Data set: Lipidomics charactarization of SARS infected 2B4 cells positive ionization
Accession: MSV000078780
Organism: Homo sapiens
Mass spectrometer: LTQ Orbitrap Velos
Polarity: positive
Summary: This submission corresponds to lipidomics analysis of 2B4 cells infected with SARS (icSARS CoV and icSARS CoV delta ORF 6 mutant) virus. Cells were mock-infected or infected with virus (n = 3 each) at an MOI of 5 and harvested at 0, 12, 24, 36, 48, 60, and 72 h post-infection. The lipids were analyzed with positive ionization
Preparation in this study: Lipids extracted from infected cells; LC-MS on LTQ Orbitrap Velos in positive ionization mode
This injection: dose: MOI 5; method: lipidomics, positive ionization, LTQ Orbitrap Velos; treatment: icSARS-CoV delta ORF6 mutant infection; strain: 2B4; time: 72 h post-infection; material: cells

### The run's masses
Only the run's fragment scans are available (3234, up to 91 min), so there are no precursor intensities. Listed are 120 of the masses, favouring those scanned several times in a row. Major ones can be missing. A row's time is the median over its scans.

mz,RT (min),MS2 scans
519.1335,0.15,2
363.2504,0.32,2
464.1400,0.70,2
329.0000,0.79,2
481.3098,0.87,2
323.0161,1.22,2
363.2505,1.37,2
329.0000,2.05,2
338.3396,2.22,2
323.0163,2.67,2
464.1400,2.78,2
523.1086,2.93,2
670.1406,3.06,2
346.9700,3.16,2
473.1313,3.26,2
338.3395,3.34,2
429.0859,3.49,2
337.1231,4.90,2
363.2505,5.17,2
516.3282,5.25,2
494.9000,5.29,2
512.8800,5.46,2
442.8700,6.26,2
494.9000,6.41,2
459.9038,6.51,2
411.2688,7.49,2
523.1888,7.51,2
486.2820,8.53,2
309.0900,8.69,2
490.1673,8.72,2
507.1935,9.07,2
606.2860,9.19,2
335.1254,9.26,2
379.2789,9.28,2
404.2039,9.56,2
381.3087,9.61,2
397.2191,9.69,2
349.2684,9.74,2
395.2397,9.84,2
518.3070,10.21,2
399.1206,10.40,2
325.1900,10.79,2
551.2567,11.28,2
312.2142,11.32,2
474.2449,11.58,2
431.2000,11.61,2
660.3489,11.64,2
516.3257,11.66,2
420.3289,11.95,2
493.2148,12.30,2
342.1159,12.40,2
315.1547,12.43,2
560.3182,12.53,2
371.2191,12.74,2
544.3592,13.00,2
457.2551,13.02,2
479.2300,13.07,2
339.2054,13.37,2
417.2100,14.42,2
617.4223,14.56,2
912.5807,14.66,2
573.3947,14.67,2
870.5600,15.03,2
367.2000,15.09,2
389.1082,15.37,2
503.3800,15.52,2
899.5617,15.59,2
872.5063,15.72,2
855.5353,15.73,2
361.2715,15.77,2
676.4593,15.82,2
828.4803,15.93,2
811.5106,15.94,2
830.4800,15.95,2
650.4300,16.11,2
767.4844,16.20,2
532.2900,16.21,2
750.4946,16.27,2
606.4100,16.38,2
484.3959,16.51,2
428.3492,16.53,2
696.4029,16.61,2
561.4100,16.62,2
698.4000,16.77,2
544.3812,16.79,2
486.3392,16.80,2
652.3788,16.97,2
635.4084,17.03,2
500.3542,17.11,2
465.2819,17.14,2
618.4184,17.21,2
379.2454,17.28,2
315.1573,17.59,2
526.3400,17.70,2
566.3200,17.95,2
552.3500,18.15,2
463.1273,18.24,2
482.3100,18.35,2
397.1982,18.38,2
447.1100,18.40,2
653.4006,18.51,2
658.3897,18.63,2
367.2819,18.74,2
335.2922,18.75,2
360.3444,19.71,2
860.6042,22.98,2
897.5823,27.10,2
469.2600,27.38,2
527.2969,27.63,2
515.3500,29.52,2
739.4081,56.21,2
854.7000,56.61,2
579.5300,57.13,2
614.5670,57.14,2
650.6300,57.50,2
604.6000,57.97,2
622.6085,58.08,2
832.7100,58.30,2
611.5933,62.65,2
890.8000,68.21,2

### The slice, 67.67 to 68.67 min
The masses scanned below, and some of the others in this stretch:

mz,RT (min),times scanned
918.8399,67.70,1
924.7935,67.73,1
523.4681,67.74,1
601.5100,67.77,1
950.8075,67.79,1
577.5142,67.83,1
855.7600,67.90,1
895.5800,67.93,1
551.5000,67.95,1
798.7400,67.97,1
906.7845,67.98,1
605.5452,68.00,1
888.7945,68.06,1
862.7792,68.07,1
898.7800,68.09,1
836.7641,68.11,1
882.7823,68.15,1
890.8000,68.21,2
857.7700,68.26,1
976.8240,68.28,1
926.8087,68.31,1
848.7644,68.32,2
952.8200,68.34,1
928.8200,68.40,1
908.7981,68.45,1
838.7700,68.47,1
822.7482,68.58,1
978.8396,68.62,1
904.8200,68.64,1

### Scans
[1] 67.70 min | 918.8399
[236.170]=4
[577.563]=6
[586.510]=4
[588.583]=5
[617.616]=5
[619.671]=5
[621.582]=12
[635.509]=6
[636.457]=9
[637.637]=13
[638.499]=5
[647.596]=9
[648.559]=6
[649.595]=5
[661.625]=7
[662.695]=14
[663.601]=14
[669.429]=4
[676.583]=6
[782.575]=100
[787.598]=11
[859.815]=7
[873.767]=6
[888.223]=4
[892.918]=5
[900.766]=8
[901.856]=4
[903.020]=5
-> Best ion formula, uncertain: C58H112NO6+.

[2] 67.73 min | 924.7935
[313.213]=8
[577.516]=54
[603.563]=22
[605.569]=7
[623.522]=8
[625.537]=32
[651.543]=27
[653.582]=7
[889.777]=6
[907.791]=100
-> Composition C59H106NO6+; not identified further. Confidence 0.99. Likely class: Glycerolipids.
Peak formulas, by exact mass: 653.582: C44H77O3+; 625.537: C38H73O6+; 623.522: C38H71O6+; 603.563: C40H75O3+; 577.516: C37H69O4+; 313.213: C21H29O2+

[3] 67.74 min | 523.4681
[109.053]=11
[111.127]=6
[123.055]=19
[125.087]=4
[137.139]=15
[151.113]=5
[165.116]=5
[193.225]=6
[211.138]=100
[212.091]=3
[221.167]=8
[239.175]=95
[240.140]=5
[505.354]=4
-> Best ion formula, uncertain: C33H63O4+. A better scan would help confirm this.

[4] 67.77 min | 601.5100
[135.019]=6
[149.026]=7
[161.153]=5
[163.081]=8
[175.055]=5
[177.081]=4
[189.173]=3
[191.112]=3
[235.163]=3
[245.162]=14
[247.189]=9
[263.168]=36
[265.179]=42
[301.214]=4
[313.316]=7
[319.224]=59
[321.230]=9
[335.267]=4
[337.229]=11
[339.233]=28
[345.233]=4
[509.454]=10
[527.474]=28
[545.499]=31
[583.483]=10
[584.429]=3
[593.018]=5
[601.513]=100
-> Ranked ion formulas (unconfirmed): C34H69N2O6+ 0.11. Small ions: 161.153 C9H21O2+.

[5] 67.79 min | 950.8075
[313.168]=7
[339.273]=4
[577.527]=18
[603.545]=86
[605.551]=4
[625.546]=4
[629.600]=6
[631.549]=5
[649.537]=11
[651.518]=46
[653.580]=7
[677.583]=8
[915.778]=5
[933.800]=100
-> Best ion formula, uncertain: C61H108NO6+. Confidence 0.53.
Peak formulas, by exact mass: 915.778: C61H103O5+ (H2O + NH3 lost); 677.583: C46H77O3+; 653.580: C44H77O3+; 649.537: C40H73O6+; 603.545: C43H71O+; 577.527: C41H69O+

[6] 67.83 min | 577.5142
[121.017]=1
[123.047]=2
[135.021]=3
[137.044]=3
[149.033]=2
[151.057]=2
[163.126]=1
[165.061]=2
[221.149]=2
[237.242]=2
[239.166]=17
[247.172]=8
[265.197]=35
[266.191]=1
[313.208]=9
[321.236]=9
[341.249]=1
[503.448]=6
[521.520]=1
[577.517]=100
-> Composition C37H69O4+; not identified further. A better scan would help confirm this.

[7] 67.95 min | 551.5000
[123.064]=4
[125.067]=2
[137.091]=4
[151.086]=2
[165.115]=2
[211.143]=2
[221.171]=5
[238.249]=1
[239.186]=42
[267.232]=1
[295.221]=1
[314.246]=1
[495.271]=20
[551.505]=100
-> Composition C35H67O4+; not identified further. A better scan would help confirm this.

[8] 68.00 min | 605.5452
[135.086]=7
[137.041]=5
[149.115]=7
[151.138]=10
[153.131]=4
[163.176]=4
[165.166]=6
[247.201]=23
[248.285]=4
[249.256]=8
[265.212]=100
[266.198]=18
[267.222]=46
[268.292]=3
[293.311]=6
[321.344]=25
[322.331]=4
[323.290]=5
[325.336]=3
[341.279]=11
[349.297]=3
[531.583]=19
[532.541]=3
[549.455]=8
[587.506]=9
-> Composition C39H73O4+; not identified further. A better scan would help confirm this.

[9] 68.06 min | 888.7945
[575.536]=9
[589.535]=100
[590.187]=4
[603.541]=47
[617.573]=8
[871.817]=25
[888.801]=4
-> Best ion formula, uncertain: C56H106NO6+. Confidence 0.83.
Peak formulas, by exact mass: 888.801: C56H106NO6+ (precursor); 617.573: C37H77O6+; 589.535: C35H73O6+; 575.536: C38H71O3+

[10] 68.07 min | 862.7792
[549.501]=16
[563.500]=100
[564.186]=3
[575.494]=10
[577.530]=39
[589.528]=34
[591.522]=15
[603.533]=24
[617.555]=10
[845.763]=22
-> Composition C54H104NO6+; not identified further. Confidence 1.00. Likely class: Glycerolipids.
Peak formulas, by exact mass: 845.763: C54H101O6+ (NH3 lost); 603.533: C39H71O4+; 563.500: C36H67O4+

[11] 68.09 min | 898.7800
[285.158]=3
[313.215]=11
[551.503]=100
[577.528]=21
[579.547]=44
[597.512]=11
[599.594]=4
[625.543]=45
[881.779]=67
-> Composition C57H104NO6+; not identified further. Confidence 0.93. Likely class: Glycerolipids.
Peak formulas, by exact mass: 625.543: C38H73O6+; 599.594: C38H79O4+; 597.512: C36H69O6+; 579.547: C41H71O+; 577.528: C41H69O+; 551.503: C35H67O4+; 313.215: C21H29O2+

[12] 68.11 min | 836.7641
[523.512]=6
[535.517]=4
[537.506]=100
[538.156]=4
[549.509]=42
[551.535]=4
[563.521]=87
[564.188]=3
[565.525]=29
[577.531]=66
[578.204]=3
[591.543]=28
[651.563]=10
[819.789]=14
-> Best ion formula, uncertain: C52H102NO6+. A better scan would help confirm this. Confidence 0.73.
Peak formulas, by exact mass: 523.512: C34H67O3+

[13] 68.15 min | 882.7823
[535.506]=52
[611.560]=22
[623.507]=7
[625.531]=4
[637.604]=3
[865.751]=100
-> Best ion formula, uncertain: C57H104NO5+. A better scan would help confirm this.

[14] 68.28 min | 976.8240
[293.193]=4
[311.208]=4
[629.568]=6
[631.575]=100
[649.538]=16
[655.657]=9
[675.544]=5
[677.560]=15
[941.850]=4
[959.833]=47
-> Best ion formula, uncertain: C63H110NO6+. Confidence 0.78.
Peak formulas, by exact mass: 655.657: C42H87O4+; 649.538: C40H73O6+; 631.575: C45H75O+

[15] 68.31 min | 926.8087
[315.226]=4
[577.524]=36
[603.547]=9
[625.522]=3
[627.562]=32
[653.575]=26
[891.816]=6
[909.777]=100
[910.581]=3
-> Best ion formula, uncertain: C59H108NO6+. A better scan would help confirm this.

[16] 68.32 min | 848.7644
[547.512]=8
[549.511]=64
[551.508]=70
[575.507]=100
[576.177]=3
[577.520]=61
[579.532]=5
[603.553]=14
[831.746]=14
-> Composition C53H102NO6+; not identified further. Confidence 0.98. Likely class: Glycerolipids. A better scan would help confirm this.
Peak formulas, by exact mass: 831.746: C53H99O6+ (NH3 lost); 603.553: C36H75O6+; 579.532: C37H71O4+; 577.520: C37H69O4+; 547.512: C36H67O3+

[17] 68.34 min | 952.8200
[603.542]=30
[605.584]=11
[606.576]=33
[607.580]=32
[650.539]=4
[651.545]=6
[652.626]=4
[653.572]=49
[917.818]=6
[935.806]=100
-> Best ion formula, uncertain: C61H110NO6+. A better scan would help confirm this. Confidence 0.84.
Peak formulas, by exact mass: 935.806: C61H107O6+ (NH3 lost); 653.572: C40H77O6+; 607.580: C43H75O+; 606.576: C39H76NO3+; 605.584: C40H77O3+

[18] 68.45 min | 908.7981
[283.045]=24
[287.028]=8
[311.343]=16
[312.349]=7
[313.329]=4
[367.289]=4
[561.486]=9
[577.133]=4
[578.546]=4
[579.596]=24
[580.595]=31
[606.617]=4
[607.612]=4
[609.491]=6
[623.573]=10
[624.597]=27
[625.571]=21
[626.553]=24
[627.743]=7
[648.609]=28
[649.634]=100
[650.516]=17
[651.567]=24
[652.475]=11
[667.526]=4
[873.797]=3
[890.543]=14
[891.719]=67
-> Best ion formula, uncertain: C59H106NO5+. A better scan would help confirm this. Confidence 0.69.
Peak formulas, by exact mass: 651.567: C44H75O3+; 648.609: C45H78NO+; 626.553: C41H72NO3+; 625.571: C39H77O5+; 623.573: C43H75O2+; 609.491: C40H65O4+; 606.617: C40H80NO2+; 580.595: C38H78NO2+; 561.486: C36H65O4+

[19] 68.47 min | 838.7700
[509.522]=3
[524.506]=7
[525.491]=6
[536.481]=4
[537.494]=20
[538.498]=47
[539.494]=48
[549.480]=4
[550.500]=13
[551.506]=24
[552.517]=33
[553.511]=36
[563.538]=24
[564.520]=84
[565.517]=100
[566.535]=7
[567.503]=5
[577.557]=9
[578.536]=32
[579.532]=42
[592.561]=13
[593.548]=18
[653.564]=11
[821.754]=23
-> Best ion formula, uncertain: C52H102NO6+. What was isolated is the M+2 isotope of that ion. Confidence 0.74.

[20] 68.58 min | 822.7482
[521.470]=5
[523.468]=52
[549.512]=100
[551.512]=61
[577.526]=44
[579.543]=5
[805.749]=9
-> Composition C51H100NO6+; not identified further. Confidence 0.92. Likely class: Glycerolipids. A better scan would help confirm this.
Peak formulas, by exact mass: 523.468: C33H63O4+

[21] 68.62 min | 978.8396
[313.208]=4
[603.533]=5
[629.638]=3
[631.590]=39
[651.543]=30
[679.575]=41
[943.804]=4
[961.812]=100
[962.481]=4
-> Best ion formula, uncertain: C63H112NO6+. Confidence 0.63.
Peak formulas, by exact mass: 961.812: C63H109O6+ (NH3 lost); 943.804: C63H107O5+ (H2O + NH3 lost); 631.590: C38H79O6+; 603.533: C39H71O4+

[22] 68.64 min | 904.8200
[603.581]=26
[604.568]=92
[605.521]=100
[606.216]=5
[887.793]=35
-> Best ion formula, uncertain: C57H108NO6+. What was isolated is the M+2 isotope of that ion. Confidence 0.83.

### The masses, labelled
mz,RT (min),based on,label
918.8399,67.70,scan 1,tentatively C58H112NO6+
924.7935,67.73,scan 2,C59H106NO6+
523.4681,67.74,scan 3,tentatively C33H63O4+
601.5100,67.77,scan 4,unknown
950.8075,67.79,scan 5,tentatively C61H108NO6+
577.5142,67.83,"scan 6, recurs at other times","probably C37H69O4+ (perhaps background, or a peak's tail)"
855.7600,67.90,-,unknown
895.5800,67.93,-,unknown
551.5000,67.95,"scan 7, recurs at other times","probably C35H67O4+ (perhaps background, or a peak's tail)"
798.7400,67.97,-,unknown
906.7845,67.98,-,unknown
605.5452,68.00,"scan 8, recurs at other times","probably C39H73O4+ (perhaps background, or a peak's tail)"
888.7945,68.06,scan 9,tentatively C56H106NO6+
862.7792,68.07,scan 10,C54H104NO6+
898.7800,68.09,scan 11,C57H104NO6+
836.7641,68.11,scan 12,tentatively C52H102NO6+
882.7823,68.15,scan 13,tentatively C57H104NO5+
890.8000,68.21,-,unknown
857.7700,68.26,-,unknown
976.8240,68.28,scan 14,tentatively C63H110NO6+
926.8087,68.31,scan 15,tentatively C59H108NO6+
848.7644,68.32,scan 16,probably C53H102NO6+
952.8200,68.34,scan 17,tentatively C61H110NO6+
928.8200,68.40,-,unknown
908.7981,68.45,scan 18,tentatively C59H106NO5+
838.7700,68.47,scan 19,perhaps an isotope peak of C52H102NO6+
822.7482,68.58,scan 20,probably C51H100NO6+
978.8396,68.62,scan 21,tentatively C63H112NO6+
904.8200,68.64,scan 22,perhaps an isotope peak of C57H108NO6+